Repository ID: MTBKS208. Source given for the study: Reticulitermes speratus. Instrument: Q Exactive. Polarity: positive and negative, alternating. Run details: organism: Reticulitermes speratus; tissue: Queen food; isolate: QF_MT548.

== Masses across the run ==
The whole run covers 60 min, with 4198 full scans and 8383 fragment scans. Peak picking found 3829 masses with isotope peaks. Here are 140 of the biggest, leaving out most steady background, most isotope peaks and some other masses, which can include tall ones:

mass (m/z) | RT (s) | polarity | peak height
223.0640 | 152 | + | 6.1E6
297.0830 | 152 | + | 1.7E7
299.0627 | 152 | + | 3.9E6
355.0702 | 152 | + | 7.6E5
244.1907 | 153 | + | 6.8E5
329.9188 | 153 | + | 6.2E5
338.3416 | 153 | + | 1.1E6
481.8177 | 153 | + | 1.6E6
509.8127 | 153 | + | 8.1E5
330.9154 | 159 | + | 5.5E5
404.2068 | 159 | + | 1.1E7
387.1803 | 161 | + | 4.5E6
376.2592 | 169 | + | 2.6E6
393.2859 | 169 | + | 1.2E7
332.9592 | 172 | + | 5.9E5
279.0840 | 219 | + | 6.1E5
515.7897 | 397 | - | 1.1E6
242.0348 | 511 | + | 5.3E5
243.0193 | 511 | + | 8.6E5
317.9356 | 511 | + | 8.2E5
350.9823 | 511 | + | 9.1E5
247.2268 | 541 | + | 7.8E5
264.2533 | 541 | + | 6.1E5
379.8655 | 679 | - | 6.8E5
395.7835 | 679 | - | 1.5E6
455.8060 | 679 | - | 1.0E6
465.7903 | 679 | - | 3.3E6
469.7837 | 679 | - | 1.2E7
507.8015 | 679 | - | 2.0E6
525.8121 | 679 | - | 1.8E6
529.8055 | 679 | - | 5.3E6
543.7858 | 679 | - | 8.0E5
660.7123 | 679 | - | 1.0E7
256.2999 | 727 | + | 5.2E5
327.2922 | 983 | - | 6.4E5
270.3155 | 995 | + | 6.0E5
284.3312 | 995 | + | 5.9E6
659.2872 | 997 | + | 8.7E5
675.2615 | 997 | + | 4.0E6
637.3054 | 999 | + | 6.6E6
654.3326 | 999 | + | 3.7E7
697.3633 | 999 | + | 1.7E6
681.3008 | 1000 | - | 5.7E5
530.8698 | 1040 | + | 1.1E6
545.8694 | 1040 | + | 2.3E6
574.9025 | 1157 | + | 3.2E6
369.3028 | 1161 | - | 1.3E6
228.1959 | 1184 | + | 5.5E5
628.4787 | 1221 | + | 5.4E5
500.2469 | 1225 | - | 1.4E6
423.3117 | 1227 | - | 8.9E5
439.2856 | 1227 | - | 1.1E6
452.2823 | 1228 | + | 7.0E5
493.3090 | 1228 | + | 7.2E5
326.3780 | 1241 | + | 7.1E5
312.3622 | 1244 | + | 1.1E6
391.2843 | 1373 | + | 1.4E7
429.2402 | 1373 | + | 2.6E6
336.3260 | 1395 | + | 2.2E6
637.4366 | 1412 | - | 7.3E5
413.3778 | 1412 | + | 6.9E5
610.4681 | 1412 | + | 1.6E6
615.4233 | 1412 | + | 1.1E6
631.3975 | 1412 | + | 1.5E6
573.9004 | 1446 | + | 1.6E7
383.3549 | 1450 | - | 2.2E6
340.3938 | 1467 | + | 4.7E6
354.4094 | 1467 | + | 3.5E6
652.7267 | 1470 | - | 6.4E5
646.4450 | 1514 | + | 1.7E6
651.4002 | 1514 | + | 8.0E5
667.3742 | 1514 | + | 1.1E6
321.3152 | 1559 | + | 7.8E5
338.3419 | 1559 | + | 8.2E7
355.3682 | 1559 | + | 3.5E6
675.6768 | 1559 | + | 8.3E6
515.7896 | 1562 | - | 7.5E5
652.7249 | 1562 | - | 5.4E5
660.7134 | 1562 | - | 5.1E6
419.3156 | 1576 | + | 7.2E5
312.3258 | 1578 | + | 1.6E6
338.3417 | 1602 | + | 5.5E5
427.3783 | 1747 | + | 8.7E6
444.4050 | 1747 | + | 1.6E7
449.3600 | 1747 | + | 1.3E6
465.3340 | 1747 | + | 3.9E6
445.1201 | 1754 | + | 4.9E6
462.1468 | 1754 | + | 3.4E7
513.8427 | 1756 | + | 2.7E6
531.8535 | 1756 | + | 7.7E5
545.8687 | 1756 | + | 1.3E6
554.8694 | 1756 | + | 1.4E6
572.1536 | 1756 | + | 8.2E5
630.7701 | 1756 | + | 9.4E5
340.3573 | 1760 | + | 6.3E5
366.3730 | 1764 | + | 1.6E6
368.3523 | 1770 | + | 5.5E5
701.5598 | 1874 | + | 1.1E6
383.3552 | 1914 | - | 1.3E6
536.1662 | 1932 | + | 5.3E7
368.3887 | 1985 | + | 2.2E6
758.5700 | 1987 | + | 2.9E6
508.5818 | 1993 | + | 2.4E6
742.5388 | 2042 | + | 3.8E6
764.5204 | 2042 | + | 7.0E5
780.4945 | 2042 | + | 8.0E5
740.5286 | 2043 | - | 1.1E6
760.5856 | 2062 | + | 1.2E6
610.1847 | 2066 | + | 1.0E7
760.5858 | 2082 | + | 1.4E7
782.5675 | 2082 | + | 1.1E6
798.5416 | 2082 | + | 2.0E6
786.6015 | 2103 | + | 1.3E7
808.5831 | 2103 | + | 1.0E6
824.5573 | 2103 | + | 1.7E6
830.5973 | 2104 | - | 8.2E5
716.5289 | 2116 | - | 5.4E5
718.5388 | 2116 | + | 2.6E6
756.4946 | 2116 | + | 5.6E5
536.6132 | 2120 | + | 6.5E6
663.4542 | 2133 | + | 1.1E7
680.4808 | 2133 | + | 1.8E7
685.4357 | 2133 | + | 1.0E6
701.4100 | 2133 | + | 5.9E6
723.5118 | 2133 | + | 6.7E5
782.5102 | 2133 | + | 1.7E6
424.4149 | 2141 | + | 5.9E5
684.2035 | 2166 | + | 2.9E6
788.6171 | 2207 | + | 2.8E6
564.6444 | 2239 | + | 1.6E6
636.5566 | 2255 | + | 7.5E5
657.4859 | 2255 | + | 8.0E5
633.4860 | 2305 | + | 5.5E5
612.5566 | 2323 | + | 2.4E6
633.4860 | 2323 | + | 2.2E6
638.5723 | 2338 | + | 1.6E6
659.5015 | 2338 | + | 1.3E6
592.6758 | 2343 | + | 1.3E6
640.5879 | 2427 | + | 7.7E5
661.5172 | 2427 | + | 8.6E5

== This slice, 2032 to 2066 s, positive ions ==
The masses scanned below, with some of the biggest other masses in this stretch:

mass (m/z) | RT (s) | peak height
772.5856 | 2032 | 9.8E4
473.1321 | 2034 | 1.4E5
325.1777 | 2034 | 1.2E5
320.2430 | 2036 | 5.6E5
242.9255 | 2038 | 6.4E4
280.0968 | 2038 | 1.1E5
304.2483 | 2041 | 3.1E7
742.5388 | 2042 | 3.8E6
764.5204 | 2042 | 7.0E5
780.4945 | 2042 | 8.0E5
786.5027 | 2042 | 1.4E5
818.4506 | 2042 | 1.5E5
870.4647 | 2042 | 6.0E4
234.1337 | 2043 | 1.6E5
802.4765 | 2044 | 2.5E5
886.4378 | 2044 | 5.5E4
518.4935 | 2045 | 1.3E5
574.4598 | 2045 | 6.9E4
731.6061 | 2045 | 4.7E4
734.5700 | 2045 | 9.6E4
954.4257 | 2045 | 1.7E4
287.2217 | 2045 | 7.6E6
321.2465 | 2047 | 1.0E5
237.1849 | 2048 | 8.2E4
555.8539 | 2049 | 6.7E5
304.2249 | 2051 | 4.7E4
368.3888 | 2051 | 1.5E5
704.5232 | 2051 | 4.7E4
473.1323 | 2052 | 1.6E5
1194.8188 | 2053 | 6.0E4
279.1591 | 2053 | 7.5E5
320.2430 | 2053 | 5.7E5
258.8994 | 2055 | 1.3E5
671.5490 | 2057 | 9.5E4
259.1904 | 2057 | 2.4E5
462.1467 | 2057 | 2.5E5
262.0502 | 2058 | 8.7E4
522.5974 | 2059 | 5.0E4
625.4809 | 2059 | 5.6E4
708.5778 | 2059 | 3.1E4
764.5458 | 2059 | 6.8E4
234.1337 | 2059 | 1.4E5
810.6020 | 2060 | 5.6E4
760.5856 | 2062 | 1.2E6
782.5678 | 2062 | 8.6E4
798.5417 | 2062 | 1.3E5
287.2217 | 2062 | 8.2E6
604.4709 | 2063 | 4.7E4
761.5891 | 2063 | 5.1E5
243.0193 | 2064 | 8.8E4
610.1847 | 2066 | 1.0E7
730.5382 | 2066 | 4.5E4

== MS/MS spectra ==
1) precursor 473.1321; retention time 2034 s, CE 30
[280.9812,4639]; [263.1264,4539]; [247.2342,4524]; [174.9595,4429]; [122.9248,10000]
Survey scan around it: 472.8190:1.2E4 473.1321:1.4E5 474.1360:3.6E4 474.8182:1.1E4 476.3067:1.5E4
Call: Ion formula C21H26KN2O8+; adduct and structure open. This ion alone may not settle the call. Some main peaks are unassigned, so the spectrum may be mixed.

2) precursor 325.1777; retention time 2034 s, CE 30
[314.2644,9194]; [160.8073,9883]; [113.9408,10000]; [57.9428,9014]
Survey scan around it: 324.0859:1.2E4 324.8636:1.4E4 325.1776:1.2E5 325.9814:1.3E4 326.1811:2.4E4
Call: Ion formula C16H30KO4+; adduct and structure open. This ion alone may not settle the call. Some main peaks are unassigned, so the spectrum may be mixed.

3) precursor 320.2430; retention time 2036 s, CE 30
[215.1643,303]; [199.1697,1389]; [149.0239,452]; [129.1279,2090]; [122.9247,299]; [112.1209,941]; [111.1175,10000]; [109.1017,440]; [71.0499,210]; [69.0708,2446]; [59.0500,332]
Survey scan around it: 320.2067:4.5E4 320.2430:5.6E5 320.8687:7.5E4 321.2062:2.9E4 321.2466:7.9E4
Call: C16H34NO5+; most likely C16H30O5 as [M+NH4]+. No structure assigned. Estimated probability 0.96.
Peaks: 69.0708: C5H9+ | 109.1017: C8H13+ | 111.1175: C8H15+ | 129.1279: C8H17O+ (loss of C8H17NO4) | 199.1697: C12H23O2+ (loss of C4H11NO3)

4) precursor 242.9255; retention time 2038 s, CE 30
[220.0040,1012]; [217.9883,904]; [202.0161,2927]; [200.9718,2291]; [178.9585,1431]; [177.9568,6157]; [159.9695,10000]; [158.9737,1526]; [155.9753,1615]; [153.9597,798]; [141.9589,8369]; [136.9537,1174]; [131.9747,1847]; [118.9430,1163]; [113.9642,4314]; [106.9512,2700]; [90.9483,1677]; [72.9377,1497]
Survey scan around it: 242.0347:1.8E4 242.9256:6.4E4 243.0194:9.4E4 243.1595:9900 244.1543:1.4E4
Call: Reads as inorganic or metal-containing ion. Estimated probability 0.80. The spectrum may be mixed.

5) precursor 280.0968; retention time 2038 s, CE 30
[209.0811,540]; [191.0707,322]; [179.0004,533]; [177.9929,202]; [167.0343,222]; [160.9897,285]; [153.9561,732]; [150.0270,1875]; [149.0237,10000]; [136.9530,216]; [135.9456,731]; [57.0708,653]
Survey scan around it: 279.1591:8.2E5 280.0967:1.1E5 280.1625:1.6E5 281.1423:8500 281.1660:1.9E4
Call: Tentative formulas, best first: C17H14NO3+, score 0.51. The first would be C17H13NO3 as [M+H]+. The spectrum may be mixed.

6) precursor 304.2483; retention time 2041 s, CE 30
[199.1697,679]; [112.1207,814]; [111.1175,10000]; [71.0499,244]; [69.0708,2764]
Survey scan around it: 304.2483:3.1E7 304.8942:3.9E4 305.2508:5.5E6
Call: [M+NH4]+ of C16H30O4, probably 2,2,4-Trimethyl-1,3-pentadienol diisobutyrate, CC(C)C(=O)OCC(C)(C)C(OC(=O)C(C)C)C(C)C. Estimated probability 0.87. Likely class: Carboxylic acids and derivatives.
Chance of each structure for C16H30O4 [M+NH4]+: 2,2,4-Trimethyl-1,3-pentadienol diisobutyrate, CC(C)C(=O)OCC(C)(C)C(OC(=O)C(C)C)C(C)C: 0.87 | (3-butanoyloxy-2,2,4-trimethylpentyl) butanoate, CCCC(=O)OCC(C)(C)C(OC(=O)CCC)C(C)C: 0.04 | other: 0.09
Peaks: 69.0708: C5H9+ | 111.1175: C8H15+ (loss of C8H19NO4) | 199.1697: C12H23O2+ (loss of C4H11NO2)

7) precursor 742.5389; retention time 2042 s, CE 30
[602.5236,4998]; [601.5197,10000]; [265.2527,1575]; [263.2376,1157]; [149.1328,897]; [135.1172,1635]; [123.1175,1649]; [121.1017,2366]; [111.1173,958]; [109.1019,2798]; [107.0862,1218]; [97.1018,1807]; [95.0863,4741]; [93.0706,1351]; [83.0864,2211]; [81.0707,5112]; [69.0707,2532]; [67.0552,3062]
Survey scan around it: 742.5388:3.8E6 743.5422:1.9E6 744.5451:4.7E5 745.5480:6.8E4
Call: [M+H]+ of PE 36:3, C41H76NO8P (rule-based lipid annotation). Only the total of carbons and double bonds is known.
Peaks: 67.0552: C5H7+ | 69.0707: C5H9+ | 81.0707: C6H9+ | 83.0864: C6H11+ | 93.0706: C7H9+ | 95.0863: C7H11+ | 97.1018: C7H13+ | 107.0862: C8H11+ | 109.1019: C8H13+ | 111.1173: C8H15+ | 121.1017: C9H13+ | 123.1175: C9H15+ | 135.1172: C10H15+ | 149.1328: C11H17+ | 263.2376: C18H31O+ | 265.2527: C18H33O+ | 601.5197: C39H69O4+ (loss of C2H8NO4P)

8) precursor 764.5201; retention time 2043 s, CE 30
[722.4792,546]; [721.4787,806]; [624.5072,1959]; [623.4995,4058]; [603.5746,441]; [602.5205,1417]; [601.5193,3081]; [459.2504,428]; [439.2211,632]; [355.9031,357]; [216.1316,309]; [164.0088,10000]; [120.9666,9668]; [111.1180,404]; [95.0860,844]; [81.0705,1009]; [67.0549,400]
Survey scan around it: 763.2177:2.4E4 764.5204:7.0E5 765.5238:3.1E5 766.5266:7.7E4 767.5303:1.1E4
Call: Elutes with scan 7, and the two masses fit one molecule, C41H76NO8P, as [M+H]+ there and [M+Na]+ here. That would make the ion C41H76NNaO8P+.

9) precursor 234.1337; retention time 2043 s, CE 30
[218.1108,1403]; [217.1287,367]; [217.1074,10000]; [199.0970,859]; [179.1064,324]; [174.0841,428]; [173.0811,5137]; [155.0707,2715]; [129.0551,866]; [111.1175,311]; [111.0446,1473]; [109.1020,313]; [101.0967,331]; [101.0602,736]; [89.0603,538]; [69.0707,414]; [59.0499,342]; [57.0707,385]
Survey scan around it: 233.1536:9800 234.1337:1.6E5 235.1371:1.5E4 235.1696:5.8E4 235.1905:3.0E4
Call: Ion formula C10H20NO5+; adduct and structure open. Estimated probability 1.00.
Peaks: 69.0707: C5H9+ (loss of C5H11NO5) | 89.0603: C4H9O2+ (loss of C6H11NO3) | 101.0602: C5H9O2+ (loss of C5H11NO3) | 111.0446: C6H7O2+ | 129.0551: C6H9O3+ (loss of C4H11NO2) | 155.0707: C8H11O3+ | 173.0811: C8H13O4+ (loss of C2H7NO) | 199.0970: C10H15O4+ (loss of H2O + NH3) | 217.1074: C10H17O5+ (loss of NH3)

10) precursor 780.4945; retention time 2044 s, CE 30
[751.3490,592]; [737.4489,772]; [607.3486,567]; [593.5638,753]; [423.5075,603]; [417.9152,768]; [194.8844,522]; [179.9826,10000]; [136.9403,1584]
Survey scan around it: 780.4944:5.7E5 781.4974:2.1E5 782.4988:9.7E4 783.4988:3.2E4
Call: Elutes with scan 7, and together they fit one molecule, C41H76NO8P, as [M+H]+ there and [M+K]+ here. Likely the lipid PE 36:3 (C41H76NO8P, [M+K]+). This ion alone may not settle the call. Estimated probability 0.82.
Peaks: 179.9826: C2H8KNO4P+

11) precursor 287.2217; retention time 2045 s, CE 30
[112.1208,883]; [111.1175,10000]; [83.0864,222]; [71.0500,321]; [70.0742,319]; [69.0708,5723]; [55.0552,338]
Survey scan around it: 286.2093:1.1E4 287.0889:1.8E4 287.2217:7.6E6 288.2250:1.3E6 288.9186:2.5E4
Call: [M+H]+ of C16H30O4: 2,2,4-Trimethyl-1,3-pentadienol diisobutyrate, CC(C)C(=O)OCC(C)(C)C(OC(=O)C(C)C)C(C)C. Estimated probability 0.93. Likely class: Carboxylic acids and derivatives.
Chance of each structure for C16H30O4 [M+H]+: 2,2,4-Trimethyl-1,3-pentadienol diisobutyrate, CC(C)C(=O)OCC(C)(C)C(OC(=O)C(C)C)C(C)C: 0.93 | other: 0.07
Peaks: 69.0708: C5H9+ | 111.1175: C8H15+ (loss of C8H16O4)

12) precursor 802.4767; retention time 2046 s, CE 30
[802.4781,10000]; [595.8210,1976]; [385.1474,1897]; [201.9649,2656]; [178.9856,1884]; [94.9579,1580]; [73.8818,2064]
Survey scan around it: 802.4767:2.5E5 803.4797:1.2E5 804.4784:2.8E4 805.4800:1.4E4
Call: Ion formula C41H75KNNaO8P+; adduct and structure open. This ion alone may not settle the call.

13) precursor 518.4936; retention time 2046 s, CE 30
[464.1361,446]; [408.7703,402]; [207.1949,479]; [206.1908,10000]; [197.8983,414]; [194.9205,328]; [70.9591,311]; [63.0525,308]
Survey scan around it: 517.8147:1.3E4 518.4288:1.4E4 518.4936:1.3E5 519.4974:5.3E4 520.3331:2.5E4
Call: A weak lead: Cer 34:2;O2, C34H65NO3, [M+H-H2O]+. Estimated probability 0.59.
Peaks: 206.1908: C14H24N+

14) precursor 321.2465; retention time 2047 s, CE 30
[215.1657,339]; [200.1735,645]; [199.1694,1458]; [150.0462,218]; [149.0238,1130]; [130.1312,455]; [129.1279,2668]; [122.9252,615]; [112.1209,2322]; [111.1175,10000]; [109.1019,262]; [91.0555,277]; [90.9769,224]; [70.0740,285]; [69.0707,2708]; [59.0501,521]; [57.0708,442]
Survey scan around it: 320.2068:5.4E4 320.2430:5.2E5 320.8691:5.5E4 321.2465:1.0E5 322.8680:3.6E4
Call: C16H34NO5+; most likely C16H30O5 as [M+NH4]+. No structure assigned. What was isolated is the M+1 isotope of that ion. Estimated probability 0.75.

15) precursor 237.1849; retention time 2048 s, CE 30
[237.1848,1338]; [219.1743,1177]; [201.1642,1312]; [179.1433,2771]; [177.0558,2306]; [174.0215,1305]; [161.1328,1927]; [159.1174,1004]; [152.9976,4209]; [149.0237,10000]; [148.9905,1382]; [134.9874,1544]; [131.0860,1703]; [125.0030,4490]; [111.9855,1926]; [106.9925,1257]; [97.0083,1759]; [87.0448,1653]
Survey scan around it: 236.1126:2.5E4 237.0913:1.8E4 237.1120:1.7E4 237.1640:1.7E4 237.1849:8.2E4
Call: Ion formula C15H25O2+; adduct and structure open. This scan alone may not settle the call. Some main peaks are unassigned, so the spectrum may be mixed.

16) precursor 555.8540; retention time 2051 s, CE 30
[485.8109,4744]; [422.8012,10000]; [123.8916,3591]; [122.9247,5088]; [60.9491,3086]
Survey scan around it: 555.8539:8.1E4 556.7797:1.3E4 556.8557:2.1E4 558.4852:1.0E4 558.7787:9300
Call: Reads as inorganic or metal-containing ion. Estimated probability 0.80.

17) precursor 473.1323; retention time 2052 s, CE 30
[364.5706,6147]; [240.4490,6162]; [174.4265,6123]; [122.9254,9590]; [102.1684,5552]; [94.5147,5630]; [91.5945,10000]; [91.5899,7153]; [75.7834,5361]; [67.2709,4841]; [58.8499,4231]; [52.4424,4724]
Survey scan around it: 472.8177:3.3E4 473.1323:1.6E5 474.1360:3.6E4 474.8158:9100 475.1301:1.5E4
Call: Ion formula C21H26KN2O8+; adduct and structure open. This ion alone may not settle the call. Some main peaks are unassigned, so the spectrum may be mixed.

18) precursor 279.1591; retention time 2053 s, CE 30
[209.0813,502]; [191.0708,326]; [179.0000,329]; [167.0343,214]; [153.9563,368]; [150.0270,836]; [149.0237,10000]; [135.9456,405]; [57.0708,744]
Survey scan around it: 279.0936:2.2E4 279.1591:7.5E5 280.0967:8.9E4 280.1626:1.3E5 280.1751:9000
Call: Tentatively Dibutyl phthalate, CCCCOC(=O)c1ccccc1C(=O)OCCCC or a related isomer (C16H22O4, [M+H]+). Estimated probability 0.55. Likely class: Benzene and substituted derivatives.
Peaks: 57.0708: C4H9+ | 149.0237: C8H5O3+ (loss of C8H18O) | 209.0813: C11H13O4+ (loss of C5H10)

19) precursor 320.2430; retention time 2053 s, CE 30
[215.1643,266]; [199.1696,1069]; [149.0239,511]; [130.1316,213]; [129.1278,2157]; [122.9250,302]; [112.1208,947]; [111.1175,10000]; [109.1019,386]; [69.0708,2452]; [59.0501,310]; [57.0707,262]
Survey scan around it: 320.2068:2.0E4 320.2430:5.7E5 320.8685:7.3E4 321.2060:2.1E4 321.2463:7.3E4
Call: C16H34NO5+; most likely C16H30O5 as [M+NH4]+. No structure assigned. Estimated probability 0.95.
Peaks: 69.0708: C5H9+ | 111.1175: C8H15+ | 129.1278: C8H17O+ (loss of C8H17NO4) | 199.1696: C12H23O2+ (loss of C4H11NO3)

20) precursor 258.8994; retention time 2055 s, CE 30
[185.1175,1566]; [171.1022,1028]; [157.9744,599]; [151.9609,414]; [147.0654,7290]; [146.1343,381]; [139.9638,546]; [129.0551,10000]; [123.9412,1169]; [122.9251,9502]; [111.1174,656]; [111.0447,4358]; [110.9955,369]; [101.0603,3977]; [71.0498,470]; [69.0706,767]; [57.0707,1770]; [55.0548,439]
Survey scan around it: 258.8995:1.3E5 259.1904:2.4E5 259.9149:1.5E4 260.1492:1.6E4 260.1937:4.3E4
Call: Unknown. The spectrum may be mixed.

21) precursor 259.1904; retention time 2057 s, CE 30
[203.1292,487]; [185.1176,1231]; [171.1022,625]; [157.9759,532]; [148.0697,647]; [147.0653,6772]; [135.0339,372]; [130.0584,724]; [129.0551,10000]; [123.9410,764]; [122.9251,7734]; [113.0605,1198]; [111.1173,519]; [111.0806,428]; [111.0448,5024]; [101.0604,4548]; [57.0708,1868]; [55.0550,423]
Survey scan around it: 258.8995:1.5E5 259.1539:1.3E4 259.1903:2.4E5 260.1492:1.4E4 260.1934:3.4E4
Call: C14H27O4+; most likely C14H26O4 as [M+H]+. No structure assigned. Estimated probability 0.96. Likely class: Fatty Acyls.
Peaks: 55.0550: C4H7+ | 57.0708: C4H9+ | 101.0604: C5H9O2+ (loss of C9H18O2) | 111.0448: C6H7O2+ | 111.0806: C7H11O+ (loss of C7H16O3) | 111.1173: C8H15+ (loss of C6H12O4) | 113.0605: C6H9O2+ (loss of C8H18O2) | 129.0551: C6H9O3+ (loss of C8H18O) | 147.0653: C6H11O4+ (loss of C8H16) | 171.1022: C9H15O3+ (loss of C5H12O) | 185.1176: C10H17O3+ (loss of C4H10O) | 203.1292: C10H19O4+ (loss of C4H8)

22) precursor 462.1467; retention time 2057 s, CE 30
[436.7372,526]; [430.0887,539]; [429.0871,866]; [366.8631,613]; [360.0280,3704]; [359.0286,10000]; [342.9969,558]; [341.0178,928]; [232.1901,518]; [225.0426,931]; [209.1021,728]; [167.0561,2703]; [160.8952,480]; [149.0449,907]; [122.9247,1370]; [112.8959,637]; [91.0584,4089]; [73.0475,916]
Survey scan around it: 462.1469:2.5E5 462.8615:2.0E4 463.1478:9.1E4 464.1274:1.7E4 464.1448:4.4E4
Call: Reads as siloxane background ion. Estimated probability 0.95.

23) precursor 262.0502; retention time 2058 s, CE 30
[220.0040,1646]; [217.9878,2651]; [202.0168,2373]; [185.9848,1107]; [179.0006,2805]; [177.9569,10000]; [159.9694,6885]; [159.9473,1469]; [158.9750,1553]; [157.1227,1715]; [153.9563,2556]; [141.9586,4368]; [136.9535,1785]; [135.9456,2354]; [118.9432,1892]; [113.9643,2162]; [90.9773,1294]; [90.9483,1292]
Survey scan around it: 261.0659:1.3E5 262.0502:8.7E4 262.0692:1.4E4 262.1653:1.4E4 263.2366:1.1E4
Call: Reads as inorganic or metal-containing ion. Estimated probability 0.80.

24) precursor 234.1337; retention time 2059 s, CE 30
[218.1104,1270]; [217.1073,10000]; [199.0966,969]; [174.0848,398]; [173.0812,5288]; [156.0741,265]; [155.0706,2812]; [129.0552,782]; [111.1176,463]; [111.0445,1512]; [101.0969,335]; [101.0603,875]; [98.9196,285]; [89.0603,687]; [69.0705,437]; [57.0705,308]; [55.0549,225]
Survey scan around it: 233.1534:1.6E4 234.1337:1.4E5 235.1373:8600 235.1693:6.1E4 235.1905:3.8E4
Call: Ion formula C10H20NO5+; adduct and structure open. Estimated probability 1.00.
Peaks: 69.0705: C5H9+ (loss of C5H11NO5) | 89.0603: C4H9O2+ (loss of C6H11NO3) | 101.0603: C5H9O2+ (loss of C5H11NO3) | 111.0445: C6H7O2+ | 111.1176: C8H15+ (loss of C2H5NO5) | 129.0552: C6H9O3+ (loss of C4H11NO2) | 155.0706: C8H11O3+ | 173.0812: C8H13O4+ (loss of C2H7NO) | 199.0966: C10H15O4+ (loss of H2O + NH3) | 217.1073: C10H17O5+ (loss of NH3)

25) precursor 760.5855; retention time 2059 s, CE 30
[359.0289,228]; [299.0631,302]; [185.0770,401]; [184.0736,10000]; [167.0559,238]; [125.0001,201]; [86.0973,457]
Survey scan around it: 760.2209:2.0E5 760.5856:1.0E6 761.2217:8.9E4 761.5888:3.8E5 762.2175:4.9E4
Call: [M+H]+ of PC 34:1, C42H82NO8P (rule-based lipid annotation).
Peaks: 86.0973: C5H12N+ | 184.0736: C5H15NO4P+

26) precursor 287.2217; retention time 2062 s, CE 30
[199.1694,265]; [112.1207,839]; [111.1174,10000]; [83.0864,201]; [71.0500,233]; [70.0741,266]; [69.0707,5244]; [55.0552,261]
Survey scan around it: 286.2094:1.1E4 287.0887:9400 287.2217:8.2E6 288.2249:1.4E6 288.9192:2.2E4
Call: 2,2,4-Trimethyl-1,3-pentadienol diisobutyrate, C16H30O4, [M+H]+, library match (level 2). SMILES CC(C)C(=O)OCC(C)(C)C(OC(=O)C(C)C)C(C)C. Class: Organic acids and derivatives > Carboxylic acids and derivatives.
Peaks: 55.0552: C4H7+ | 69.0707: C5H9+ | 71.0500: C4H7O+ | 111.1174: C8H15+ (loss of C8H16O4)

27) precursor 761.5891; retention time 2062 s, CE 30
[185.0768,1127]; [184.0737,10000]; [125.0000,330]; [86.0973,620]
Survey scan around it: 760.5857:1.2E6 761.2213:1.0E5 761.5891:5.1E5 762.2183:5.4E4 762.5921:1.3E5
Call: Likely the lipid PC 34:1 (C42H82NO8P, [M+H]+). What was isolated is the M+1 isotope of that ion. Estimated probability 0.87.

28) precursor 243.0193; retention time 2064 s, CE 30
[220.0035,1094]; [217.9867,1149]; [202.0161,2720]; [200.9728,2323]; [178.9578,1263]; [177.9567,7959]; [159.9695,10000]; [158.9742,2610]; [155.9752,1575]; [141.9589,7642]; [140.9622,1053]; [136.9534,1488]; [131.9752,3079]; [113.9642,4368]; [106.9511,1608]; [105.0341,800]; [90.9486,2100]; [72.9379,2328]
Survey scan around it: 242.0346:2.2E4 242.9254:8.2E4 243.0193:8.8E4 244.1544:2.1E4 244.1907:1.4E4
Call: Reads as inorganic or metal-containing ion. Estimated probability 0.80. The spectrum may be mixed.

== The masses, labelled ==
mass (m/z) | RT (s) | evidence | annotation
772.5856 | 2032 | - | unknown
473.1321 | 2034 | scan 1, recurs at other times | probably C21H26KN2O8+ (the spectrum may be mixed) (perhaps background, or a peak's tail)
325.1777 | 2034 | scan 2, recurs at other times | probably C16H30KO4+ (the spectrum may be mixed) (perhaps background, or a peak's tail)
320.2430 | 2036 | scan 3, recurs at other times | probably C16H30O5 [M+NH4]+ (perhaps background, or a peak's tail)
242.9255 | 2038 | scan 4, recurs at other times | probably an inorganic or metal-containing ion (perhaps background, or a peak's tail)
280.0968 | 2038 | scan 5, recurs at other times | unknown (perhaps background, or a peak's tail)
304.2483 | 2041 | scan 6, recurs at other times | likely 2,2,4-Trimethyl-1,3-pentadienol diisobutyrate, C16H30O4 [M+NH4]+, usually a lab contaminant (perhaps background, or a peak's tail)
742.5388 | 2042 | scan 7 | PE 36:3, C41H76NO8P [M+H]+
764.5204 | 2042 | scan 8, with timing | probably [M+Na]+ of the molecule that gives 742.5388 (PE 36:3)
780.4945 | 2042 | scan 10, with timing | probably [M+K]+ of the molecule that gives 742.5388 (PE 36:3)
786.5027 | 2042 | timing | probably [M+2Na-H]+ of the molecule that gives 742.5388 (PE 36:3)
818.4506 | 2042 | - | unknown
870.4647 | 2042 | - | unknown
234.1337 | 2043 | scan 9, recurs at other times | C10H20NO5+ (perhaps background, or a peak's tail)
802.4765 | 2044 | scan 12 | probably C41H75KNNaO8P+
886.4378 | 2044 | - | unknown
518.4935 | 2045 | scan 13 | tentatively Cer 34:2;O2, C34H65NO3 [M+H-H2O]+
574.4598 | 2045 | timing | probably [M+K]+ of the molecule that gives 518.4935 (tentatively Cer 34:2;O2)
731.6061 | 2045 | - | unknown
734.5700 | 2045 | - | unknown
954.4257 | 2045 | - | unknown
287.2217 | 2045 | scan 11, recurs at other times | 2,2,4-Trimethyl-1,3-pentadienol diisobutyrate, C16H30O4 [M+H]+, usually a lab contaminant (perhaps background, or a peak's tail)
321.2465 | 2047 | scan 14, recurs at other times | perhaps an isotope peak of C16H34NO5+ (perhaps background, or a peak's tail)
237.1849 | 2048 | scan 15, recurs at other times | probably C15H25O2+ (the spectrum may be mixed) (perhaps background, or a peak's tail)
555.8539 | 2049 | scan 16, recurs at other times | probably an inorganic or metal-containing ion (perhaps background, or a peak's tail)
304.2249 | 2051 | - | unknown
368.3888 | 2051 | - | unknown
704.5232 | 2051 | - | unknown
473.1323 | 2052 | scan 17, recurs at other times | probably C21H26KN2O8+ (the spectrum may be mixed) (perhaps background, or a peak's tail)
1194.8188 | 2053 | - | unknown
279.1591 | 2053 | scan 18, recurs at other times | tentatively Dibutyl phthalate or an isomer, C16H22O4 [M+H]+, usually a lab contaminant (perhaps background, or a peak's tail)
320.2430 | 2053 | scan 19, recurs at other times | probably C16H30O5 [M+NH4]+ (perhaps background, or a peak's tail)
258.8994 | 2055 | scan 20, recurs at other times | unknown (perhaps background, or a peak's tail)
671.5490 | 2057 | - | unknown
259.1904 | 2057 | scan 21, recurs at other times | probably C14H26O4 [M+H]+ (perhaps background, or a peak's tail)
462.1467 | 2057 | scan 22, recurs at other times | probably a siloxane background ion (perhaps background, or a peak's tail)
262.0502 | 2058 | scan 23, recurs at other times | probably an inorganic or metal-containing ion (perhaps background, or a peak's tail)
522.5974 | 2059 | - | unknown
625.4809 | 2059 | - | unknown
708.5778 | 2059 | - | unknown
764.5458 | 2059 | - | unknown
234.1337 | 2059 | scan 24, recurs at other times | C10H20NO5+ (perhaps background, or a peak's tail)
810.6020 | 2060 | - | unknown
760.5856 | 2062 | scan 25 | PC 34:1, C42H82NO8P [M+H]+
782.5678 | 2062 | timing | probably [M+Na]+ of the molecule that gives 760.5856 (PC 34:1)
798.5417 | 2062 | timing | probably [M+K]+ of the molecule that gives 760.5856 (PC 34:1)
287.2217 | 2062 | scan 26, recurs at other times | putatively 2,2,4-Trimethyl-1,3-pentadienol diisobutyrate, C16H30O4 [M+H]+, usually a lab contaminant (perhaps background, or a peak's tail)
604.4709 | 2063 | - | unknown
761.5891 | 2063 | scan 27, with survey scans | probably an isotope peak of 760.5856
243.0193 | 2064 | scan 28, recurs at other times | probably an inorganic or metal-containing ion (perhaps background, or a peak's tail)
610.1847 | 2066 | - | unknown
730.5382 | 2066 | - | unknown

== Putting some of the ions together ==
- At 2042 s, 4 masses probably come from one molecule, PE 36:3 (C41H76NO8P): 742.5388 [M+H]+, 764.5204 [M+Na]+, 780.4945 [M+K]+ and 786.5027 [M+2Na-H]+.
- At 2045 s, 2 masses probably come from one molecule, tentatively Cer 34:2;O2 (C34H65NO3): 518.4935 [M+H-H2O]+ and 574.4598 [M+K]+.
- At 2062 s, 3 masses probably come from one molecule, PC 34:1 (C42H82NO8P): 760.5856 [M+H]+, 782.5678 [M+Na]+ and 798.5417 [M+K]+.